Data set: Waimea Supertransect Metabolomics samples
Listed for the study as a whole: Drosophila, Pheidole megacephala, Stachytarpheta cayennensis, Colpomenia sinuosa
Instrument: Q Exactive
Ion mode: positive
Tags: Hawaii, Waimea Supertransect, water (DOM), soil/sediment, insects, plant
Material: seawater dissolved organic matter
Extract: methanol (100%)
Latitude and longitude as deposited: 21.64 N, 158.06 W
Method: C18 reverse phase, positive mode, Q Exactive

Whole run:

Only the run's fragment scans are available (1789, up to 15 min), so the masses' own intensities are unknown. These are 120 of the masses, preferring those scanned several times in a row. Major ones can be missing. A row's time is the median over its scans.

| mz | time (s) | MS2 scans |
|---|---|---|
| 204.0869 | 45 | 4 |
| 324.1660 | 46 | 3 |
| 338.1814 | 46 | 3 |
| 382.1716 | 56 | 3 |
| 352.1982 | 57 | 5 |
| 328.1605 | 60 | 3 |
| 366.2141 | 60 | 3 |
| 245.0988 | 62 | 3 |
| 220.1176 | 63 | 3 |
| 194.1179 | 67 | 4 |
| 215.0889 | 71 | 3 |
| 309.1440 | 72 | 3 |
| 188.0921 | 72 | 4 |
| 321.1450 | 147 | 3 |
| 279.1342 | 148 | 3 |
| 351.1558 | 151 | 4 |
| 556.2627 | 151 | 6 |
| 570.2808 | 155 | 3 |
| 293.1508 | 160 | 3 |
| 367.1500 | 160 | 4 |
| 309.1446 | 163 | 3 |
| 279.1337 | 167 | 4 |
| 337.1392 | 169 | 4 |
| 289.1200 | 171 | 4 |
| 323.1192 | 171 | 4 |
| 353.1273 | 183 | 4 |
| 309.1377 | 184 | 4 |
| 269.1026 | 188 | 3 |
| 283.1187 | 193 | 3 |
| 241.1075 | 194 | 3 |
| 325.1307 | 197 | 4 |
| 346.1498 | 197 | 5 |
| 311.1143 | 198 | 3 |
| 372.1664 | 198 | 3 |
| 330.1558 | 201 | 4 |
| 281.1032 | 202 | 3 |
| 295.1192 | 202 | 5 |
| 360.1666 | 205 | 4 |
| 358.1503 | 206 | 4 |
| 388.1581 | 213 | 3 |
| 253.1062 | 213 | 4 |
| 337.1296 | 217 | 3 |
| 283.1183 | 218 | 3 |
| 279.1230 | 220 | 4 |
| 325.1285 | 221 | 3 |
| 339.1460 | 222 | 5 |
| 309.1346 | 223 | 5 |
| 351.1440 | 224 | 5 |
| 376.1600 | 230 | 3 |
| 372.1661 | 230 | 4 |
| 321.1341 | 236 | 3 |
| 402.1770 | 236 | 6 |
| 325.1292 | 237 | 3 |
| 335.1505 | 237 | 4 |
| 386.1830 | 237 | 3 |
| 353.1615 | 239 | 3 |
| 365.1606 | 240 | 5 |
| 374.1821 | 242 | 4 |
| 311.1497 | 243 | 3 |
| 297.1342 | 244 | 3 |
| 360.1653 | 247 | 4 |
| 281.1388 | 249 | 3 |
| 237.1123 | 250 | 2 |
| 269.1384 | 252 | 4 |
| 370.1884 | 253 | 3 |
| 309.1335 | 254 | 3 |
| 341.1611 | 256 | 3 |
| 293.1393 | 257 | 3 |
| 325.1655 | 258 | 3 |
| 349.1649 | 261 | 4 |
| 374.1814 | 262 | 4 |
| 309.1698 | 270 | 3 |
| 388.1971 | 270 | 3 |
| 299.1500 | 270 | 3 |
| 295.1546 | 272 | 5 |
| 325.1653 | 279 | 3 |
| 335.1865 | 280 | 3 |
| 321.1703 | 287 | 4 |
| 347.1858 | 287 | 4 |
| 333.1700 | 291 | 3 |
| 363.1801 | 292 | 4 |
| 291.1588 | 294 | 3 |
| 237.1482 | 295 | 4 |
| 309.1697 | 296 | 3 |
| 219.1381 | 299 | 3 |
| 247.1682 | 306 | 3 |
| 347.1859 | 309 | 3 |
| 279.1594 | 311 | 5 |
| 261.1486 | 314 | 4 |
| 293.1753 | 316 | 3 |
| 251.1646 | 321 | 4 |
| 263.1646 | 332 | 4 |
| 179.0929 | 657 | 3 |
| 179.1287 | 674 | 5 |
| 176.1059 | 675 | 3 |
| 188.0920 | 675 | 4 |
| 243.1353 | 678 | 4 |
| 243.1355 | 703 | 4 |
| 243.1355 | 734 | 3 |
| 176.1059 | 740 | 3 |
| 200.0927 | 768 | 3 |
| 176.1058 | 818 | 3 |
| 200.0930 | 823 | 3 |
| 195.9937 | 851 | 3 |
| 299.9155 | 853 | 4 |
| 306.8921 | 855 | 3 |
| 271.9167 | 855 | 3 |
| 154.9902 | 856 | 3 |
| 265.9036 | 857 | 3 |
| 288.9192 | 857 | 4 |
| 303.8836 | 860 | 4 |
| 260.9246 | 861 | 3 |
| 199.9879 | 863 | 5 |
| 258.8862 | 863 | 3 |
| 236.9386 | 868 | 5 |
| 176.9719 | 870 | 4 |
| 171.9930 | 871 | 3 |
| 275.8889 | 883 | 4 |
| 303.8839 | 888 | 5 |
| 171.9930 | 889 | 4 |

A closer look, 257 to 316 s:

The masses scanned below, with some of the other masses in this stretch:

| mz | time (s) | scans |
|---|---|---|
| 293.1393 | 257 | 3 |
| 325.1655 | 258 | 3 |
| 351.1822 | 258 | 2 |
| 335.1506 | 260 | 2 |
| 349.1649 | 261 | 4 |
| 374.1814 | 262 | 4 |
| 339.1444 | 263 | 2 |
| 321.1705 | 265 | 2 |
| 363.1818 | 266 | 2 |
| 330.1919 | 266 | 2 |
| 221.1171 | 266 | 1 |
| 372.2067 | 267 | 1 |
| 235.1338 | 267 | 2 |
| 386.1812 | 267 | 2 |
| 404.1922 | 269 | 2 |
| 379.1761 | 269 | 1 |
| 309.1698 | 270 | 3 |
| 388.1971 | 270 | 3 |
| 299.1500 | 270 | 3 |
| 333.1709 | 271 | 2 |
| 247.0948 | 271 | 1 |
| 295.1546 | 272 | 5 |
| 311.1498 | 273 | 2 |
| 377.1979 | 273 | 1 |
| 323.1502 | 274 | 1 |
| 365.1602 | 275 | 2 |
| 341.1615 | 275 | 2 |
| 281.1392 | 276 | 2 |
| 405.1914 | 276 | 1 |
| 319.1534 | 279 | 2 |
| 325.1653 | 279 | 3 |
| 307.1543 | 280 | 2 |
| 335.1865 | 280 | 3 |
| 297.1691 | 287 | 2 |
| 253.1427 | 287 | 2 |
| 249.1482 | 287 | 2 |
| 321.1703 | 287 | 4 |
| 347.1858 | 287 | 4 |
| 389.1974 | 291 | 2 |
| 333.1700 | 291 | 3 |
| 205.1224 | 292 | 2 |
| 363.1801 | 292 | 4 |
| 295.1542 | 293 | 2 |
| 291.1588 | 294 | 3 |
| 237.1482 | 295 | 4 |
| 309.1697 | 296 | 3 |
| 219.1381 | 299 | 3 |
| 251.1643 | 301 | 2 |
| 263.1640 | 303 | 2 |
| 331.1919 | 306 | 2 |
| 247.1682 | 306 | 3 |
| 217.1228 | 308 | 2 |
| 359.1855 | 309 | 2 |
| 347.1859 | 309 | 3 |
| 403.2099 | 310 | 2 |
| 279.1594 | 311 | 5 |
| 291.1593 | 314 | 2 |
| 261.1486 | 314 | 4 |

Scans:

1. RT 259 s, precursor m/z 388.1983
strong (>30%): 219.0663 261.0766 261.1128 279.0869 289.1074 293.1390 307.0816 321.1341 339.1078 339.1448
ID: Ion C18H30NO8+, likely [M+NH4]+ of C18H26O8; structure open. (p = 0.76).
Peak formulas, by exact mass: 261.1128 C15H17O4+; 289.1074 C16H17O5+; 293.1390 C16H21O5+; 321.1341 C17H21O6+; 339.1448 C17H23O7+

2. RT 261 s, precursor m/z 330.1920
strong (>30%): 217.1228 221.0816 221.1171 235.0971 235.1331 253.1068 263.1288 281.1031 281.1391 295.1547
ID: Ion C16H28NO6+, likely [M+NH4]+ of C16H24O6; structure open. (p = 0.92).
Peak formulas, by exact mass: 217.1228 C14H17O2+; 221.1171 C13H17O3+; 235.0971 C13H15O4+; 235.1331 C14H19O3+; 253.1068 C13H17O5+; 263.1288 C15H19O4+; 281.1391 C15H21O5+; 295.1547 C16H23O5+ loss of H2O + NH3

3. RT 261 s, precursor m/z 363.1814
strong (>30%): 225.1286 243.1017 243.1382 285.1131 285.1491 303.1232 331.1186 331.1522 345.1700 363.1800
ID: Ion C20H27O6+, likely [M+H]+ of C20H26O6; structure open. (p = 0.83).
Peak formulas, by exact mass: 225.1286 C16H17O+; 243.1017 C15H15O3+; 243.1382 C16H19O2+; 285.1131 C17H17O4+; 285.1491 C18H21O3+ loss of C2H6O3; 303.1232 C17H19O5+ loss of C3H8O; 345.1700 C20H25O5+ loss of H2O; 363.1800 precursor

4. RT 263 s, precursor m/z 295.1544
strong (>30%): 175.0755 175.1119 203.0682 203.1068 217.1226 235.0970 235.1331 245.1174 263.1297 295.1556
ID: Composition C16H23O5+; not identified further. (p = 1.00).
Peak formulas, by exact mass: 175.0755 C11H11O2+; 175.1119 C12H15O+; 203.1068 C13H15O2+ loss of C3H8O3; 217.1226 C14H17O2+ loss of C2H6O3; 235.0970 C13H15O4+ loss of C3H8O; 235.1331 C14H19O3+ loss of C2H4O2; 245.1174 C15H17O3+; 263.1297 C15H19O4+ loss of CH4O; 295.1556 precursor

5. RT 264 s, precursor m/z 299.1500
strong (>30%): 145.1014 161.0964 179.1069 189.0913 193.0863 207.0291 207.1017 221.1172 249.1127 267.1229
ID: Ion C15H23O6+, likely [M+H]+ of C15H22O6; structure open. (p = 0.88).
Peak formulas, by exact mass: 145.1014 C11H13+; 161.0964 C11H13O+; 179.1069 C11H15O2+; 189.0913 C12H13O2+; 193.0863 C11H13O3+; 207.1017 C12H15O3+ loss of C3H8O3; 221.1172 C13H17O3+ loss of C2H6O3; 249.1127 C14H17O4+; 267.1229 C14H19O5+ loss of CH4O

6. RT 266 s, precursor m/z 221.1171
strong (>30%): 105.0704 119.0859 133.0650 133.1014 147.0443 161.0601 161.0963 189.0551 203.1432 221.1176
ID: Composition C13H17O3+; not identified further. (p = 1.00).
Peak formulas, by exact mass: 105.0704 C8H9+; 119.0859 C9H11+; 133.0650 C9H9O+ loss of C4H8O2; 133.1014 C10H13+ loss of C3H4O3; 147.0443 C9H7O2+ loss of C4H10O; 161.0601 C10H9O2+ loss of C3H8O; 161.0963 C11H13O+ loss of C2H4O2; 221.1176 precursor

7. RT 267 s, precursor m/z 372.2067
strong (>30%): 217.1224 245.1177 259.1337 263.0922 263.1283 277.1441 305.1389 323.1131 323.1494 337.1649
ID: Probably not a sample metabolite as such: calcium adduct ion, CaC17H34NO5+. (p = 0.65)

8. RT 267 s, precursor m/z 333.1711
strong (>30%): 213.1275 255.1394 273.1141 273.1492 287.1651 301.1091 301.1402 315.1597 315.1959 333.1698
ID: Composition C19H25O5+; not identified further. (p = 1.00).
Peak formulas, by exact mass: 213.1275 C15H17O+; 255.1394 C17H19O2+ loss of C2H6O3; 273.1141 C16H17O4+ loss of C3H8O; 273.1492 C17H21O3+ loss of C2H4O2; 287.1651 C18H23O3+ loss of CH2O2; 315.1597 C19H23O4+ loss of H2O; 333.1698 precursor

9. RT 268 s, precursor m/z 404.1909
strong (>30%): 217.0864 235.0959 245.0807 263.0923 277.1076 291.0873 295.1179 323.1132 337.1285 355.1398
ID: Probably not a sample metabolite as such: calcium adduct ion, CaC12H34N3O9+. (p = 0.71)

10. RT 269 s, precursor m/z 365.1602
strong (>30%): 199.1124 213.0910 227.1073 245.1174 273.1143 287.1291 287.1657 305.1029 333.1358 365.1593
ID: Composition C19H25O7+; not identified further. (p = 0.99).
Peak formulas, by exact mass: 199.1124 C14H15O+; 213.0910 C14H13O2+; 227.1073 C15H15O2+; 245.1174 C15H17O3+; 273.1143 C16H17O4+ loss of C3H8O3; 287.1291 C17H19O4+ loss of C2H6O3; 287.1657 C18H23O3+ loss of CH2O4; 305.1029 C16H17O6+ loss of C3H8O; 333.1358 C18H21O6+ loss of CH4O; 365.1593 precursor

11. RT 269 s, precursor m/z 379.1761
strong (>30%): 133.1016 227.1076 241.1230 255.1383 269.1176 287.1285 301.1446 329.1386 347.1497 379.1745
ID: Ion C20H27O7+, likely [M+H]+ of C20H26O7; structure open. (p = 0.83).
Peak formulas, by exact mass: 133.1016 C10H13+; 227.1076 C15H15O2+; 241.1230 C16H17O2+; 255.1383 C17H19O2+; 269.1176 C17H17O3+; 287.1285 C17H19O4+ loss of C3H8O3; 301.1446 C18H21O4+ loss of C2H6O3; 329.1386 C19H21O5+; 347.1497 C19H23O6+ loss of CH4O; 379.1745 precursor

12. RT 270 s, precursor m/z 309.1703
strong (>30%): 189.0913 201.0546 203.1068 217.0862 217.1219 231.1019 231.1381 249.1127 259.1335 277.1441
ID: Composition C17H25O5+; not identified further. (p = 0.91).
Peak formulas, by exact mass: 189.0913 C12H13O2+; 203.1068 C13H15O2+; 217.1219 C14H17O2+ loss of C3H8O3; 231.1019 C14H15O3+; 231.1381 C15H19O2+ loss of C2H6O3; 249.1127 C14H17O4+ loss of C3H8O; 259.1335 C16H19O3+; 277.1441 C16H21O4+ loss of CH4O

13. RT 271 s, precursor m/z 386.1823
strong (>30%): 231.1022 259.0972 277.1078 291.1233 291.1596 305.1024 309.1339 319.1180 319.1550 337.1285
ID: Composition C18H28NO8+; not identified further. (p = 1.00).
Peak formulas, by exact mass: 259.0972 C15H15O4+; 277.1078 C15H17O5+; 291.1233 C16H19O5+; 291.1596 C17H23O4+ loss of CH5NO4; 305.1024 C16H17O6+; 309.1339 C16H21O6+ loss of C2H7NO2; 319.1180 C17H19O6+; 337.1285 C17H21O7+

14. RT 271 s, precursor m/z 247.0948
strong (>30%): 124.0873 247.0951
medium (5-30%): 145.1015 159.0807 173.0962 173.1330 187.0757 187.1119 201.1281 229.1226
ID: Ion C12H16NaO4+, likely [M+Na]+ of C12H16O4; structure open. (p = 0.83).
Peak formulas, by exact mass: 145.1015 C11H13+; 159.0807 C11H11O+; 173.0962 C12H13O+; 187.0757 C12H11O2+; 247.0951 precursor

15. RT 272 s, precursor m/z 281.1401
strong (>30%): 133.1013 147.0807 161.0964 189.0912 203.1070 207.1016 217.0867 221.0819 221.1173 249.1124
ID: Composition C15H21O5+; not identified further. (p = 1.00).
Peak formulas, by exact mass: 133.1013 C10H13+; 147.0807 C10H11O+; 161.0964 C11H13O+; 189.0912 C12H13O2+ loss of C3H8O3; 203.1070 C13H15O2+ loss of C2H6O3; 207.1016 C12H15O3+ loss of C3H6O2; 217.0867 C13H13O3+; 221.0819 C12H13O4+ loss of C3H8O; 221.1173 C13H17O3+ loss of C2H4O2; 249.1124 C14H17O4+ loss of CH4O

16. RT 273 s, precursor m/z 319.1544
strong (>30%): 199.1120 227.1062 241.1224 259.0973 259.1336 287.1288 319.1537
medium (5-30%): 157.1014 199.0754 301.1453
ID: Composition C18H23O5+; not identified further. (p = 0.99).
Peak formulas, by exact mass: 157.1014 C12H13+; 199.0754 C13H11O2+; 199.1120 C14H15O+; 227.1062 C15H15O2+ loss of C3H8O3; 241.1224 C16H17O2+ loss of C2H6O3; 259.0973 C15H15O4+ loss of C3H8O; 259.1336 C16H19O3+ loss of C2H4O2; 287.1288 C17H19O4+ loss of CH4O; 301.1453 C18H21O4+ loss of H2O; 319.1537 precursor

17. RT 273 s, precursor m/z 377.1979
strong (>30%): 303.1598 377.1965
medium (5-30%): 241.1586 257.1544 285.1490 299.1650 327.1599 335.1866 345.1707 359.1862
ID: Best ion formula, uncertain: C21H29O6+. (p = 0.59).
Candidates for C21H28O6 [M+H]+, with the chance of each: picrasin B, COC1=C(C)C2CC(=O)OC3CC4C(C)CC(O)C(=O)C4(C)C(C1=O)C32C (0.13); COC(=O)C1(C)CCCC2(C)C3=C(C(O)=C(C(C)C)C(=O)C3=O)C(CO)C12 (0.03); none of these (0.84)
Peak formulas, by exact mass: 241.1586 C17H21O+; 257.1544 C17H21O2+; 285.1490 C18H21O3+ loss of C3H8O3; 299.1650 C19H23O3+ loss of C2H6O3; 303.1598 C18H23O4+ loss of C3H6O2; 327.1599 C20H23O4+; 335.1866 C19H27O5+ loss of C2H2O; 345.1707 C20H25O5+ loss of CH4O; 359.1862 C21H27O5+ loss of H2O; 377.1965 precursor

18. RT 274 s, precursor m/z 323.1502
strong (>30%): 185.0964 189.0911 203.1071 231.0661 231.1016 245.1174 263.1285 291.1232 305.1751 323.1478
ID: Ion C17H23O6+, likely [M+H]+ of C17H22O6; structure open. (p = 0.86).
Peak formulas, by exact mass: 185.0964 C13H13O+; 189.0911 C12H13O2+; 203.1071 C13H15O2+; 231.1016 C14H15O3+ loss of C3H8O3; 245.1174 C15H17O3+ loss of C2H6O3; 263.1285 C15H19O4+ loss of C2H4O2; 291.1232 C16H19O5+ loss of CH4O; 323.1478 precursor

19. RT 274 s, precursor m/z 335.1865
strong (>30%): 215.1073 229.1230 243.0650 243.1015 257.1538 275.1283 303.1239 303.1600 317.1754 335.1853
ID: Composition C19H27O5+; not identified further. (p = 1.00).
Peak formulas, by exact mass: 215.1073 C14H15O2+; 229.1230 C15H17O2+; 257.1538 C17H21O2+ loss of C2H6O3; 275.1283 C16H19O4+ loss of C3H8O; 303.1600 C18H23O4+ loss of CH4O; 317.1754 C19H25O4+ loss of H2O; 335.1853 precursor

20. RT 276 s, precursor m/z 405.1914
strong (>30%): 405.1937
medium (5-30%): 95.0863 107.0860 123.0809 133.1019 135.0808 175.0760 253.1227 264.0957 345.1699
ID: Best ion formula, uncertain: C22H29O7+. (p = 0.81).
Peak formulas, by exact mass: 95.0863 C7H11+; 107.0860 C8H11+; 123.0809 C8H11O+; 133.1019 C10H13+; 135.0808 C9H11O+; 175.0760 C11H11O2+; 253.1227 C17H17O2+; 345.1699 C20H25O5+ loss of C2H4O2; 405.1937 precursor

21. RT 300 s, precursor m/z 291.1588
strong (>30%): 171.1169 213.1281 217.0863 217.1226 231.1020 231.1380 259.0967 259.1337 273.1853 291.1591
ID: Composition C17H23O4+; not identified further. (p = 1.00).
Peak formulas, by exact mass: 171.1169 C13H15+; 213.1281 C15H17O+ loss of C2H6O3; 217.0863 C13H13O3+ loss of C4H10O; 217.1226 C14H17O2+ loss of C3H6O2; 231.1020 C14H15O3+ loss of C3H8O; 231.1380 C15H19O2+ loss of C2H4O2; 259.1337 C16H19O3+ loss of CH4O; 291.1591 precursor

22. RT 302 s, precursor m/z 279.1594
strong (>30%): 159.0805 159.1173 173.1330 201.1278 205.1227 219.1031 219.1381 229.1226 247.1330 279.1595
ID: Composition C16H23O4+; not identified further. (p = 1.00).
Peak formulas, by exact mass: 159.0805 C11H11O+; 159.1173 C12H15+; 173.1330 C13H17+; 201.1278 C14H17O+ loss of C2H6O3; 205.1227 C13H17O2+ loss of C3H6O2; 219.1031 C13H15O3+ loss of C3H8O; 219.1381 C14H19O2+ loss of C2H4O2; 229.1226 C15H17O2+; 247.1330 C15H19O3+ loss of CH4O; 279.1595 precursor

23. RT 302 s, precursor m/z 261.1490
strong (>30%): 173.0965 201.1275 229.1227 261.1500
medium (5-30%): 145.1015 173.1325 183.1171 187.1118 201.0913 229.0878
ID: Composition C16H21O3+; not identified further. (p = 1.00).
Peak formulas, by exact mass: 145.1015 C11H13+; 173.0965 C12H13O+ loss of C4H8O2; 173.1325 C13H17+ loss of C3H4O3; 183.1171 C14H15+ loss of C2H6O3; 187.1118 C13H15O+ loss of C3H6O2; 201.0913 C13H13O2+ loss of C3H8O; 201.1275 C14H17O+ loss of C2H4O2; 229.1227 C15H17O2+ loss of CH4O; 261.1500 precursor

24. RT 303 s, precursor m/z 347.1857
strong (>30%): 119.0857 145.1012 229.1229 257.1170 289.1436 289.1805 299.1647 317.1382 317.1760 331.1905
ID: Composition C20H27O5+; not identified further. (p = 1.00).
Peak formulas, by exact mass: 119.0857 C9H11+; 145.1012 C11H13+; 229.1229 C15H17O2+; 257.1170 C16H17O3+ loss of C4H10O2; 289.1436 C17H21O4+ loss of C3H6O; 289.1805 C18H25O3+ loss of C2H2O2; 299.1647 C19H23O3+ loss of CH4O2; 317.1382 C18H21O5+ loss of C2H6; 317.1760 C19H25O4+ loss of CH2O

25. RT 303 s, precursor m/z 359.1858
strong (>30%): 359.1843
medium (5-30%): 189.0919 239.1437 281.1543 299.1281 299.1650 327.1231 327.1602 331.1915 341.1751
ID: Composition C21H27O5+; not identified further. (p = 0.99).
Peak formulas, by exact mass: 189.0919 C12H13O2+; 239.1437 C17H19O+; 281.1543 C19H21O2+ loss of C2H6O3; 299.1281 C18H19O4+ loss of C3H8O; 299.1650 C19H23O3+ loss of C2H4O2; 327.1602 C20H23O4+ loss of CH4O; 331.1915 C20H27O4+ loss of CO; 341.1751 C21H25O4+ loss of H2O; 359.1843 precursor

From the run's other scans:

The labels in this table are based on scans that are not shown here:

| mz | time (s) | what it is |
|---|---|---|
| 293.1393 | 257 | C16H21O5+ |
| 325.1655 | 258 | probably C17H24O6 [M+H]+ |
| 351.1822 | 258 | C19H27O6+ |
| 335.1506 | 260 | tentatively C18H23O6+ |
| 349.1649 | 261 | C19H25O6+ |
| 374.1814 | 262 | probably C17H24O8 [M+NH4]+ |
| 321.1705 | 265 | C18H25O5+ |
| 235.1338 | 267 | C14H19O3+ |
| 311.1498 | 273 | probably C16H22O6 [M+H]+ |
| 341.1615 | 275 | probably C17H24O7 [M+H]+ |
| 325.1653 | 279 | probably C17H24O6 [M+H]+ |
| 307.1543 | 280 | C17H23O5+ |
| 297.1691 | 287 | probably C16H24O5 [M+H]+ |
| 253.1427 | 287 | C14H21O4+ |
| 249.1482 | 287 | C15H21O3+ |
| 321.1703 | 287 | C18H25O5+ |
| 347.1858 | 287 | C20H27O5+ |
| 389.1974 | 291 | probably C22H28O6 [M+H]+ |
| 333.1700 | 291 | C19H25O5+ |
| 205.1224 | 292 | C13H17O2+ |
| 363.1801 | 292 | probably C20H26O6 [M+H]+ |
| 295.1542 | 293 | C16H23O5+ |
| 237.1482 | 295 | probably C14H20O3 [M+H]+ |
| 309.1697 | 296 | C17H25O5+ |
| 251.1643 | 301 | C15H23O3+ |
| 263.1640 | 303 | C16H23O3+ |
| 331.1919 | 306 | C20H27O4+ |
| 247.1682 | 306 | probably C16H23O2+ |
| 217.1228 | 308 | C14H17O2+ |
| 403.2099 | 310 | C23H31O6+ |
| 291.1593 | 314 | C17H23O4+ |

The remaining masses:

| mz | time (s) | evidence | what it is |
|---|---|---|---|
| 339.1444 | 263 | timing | probably [M+H-H2O]+ of the molecule that gives 374.1814 (C17H24O8) |
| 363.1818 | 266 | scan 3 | probably C20H26O6 [M+H]+ |
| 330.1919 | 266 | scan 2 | probably C16H24O6 [M+NH4]+ |
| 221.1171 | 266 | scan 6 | C13H17O3+ |
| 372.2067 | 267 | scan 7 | probably a calcium adduct ion |
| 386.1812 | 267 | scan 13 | C18H28NO8+ |
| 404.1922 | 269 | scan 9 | probably a calcium adduct ion |
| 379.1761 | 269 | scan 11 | probably C20H26O7 [M+H]+ |
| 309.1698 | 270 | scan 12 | C17H25O5+ |
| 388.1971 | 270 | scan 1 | probably C18H26O8 [M+NH4]+ |
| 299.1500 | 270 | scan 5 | probably C15H22O6 [M+H]+ |
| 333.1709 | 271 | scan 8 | C19H25O5+ |
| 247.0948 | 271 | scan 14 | probably C12H16O4 [M+Na]+ |
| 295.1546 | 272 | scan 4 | C16H23O5+ |
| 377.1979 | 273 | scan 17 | tentatively C21H29O6+ |
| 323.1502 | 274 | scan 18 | probably C17H22O6 [M+H]+ |
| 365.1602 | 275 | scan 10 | C19H25O7+ |
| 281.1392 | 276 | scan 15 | C15H21O5+ |
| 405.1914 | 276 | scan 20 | tentatively C22H29O7+ |
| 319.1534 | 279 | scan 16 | C18H23O5+ |
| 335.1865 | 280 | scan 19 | C19H27O5+ |
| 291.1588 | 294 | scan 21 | C17H23O4+ |
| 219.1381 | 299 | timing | probably [M+H-H2O]+ of the molecule that gives 237.1482 (C14H20O3) |
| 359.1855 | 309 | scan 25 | C21H27O5+ |
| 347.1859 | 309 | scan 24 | C20H27O5+ |
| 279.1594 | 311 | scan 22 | C16H23O4+ |
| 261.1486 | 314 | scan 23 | C16H21O3+ |

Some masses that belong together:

- At 262 s, 2 masses probably come from one molecule, C17H24O8: 374.1814 [M+NH4]+ and 339.1444 [M+H-H2O]+.
- At 295 s, 2 masses probably come from one molecule, C14H20O3: 237.1482 [M+H]+ and 219.1381 [M+H-H2O]+.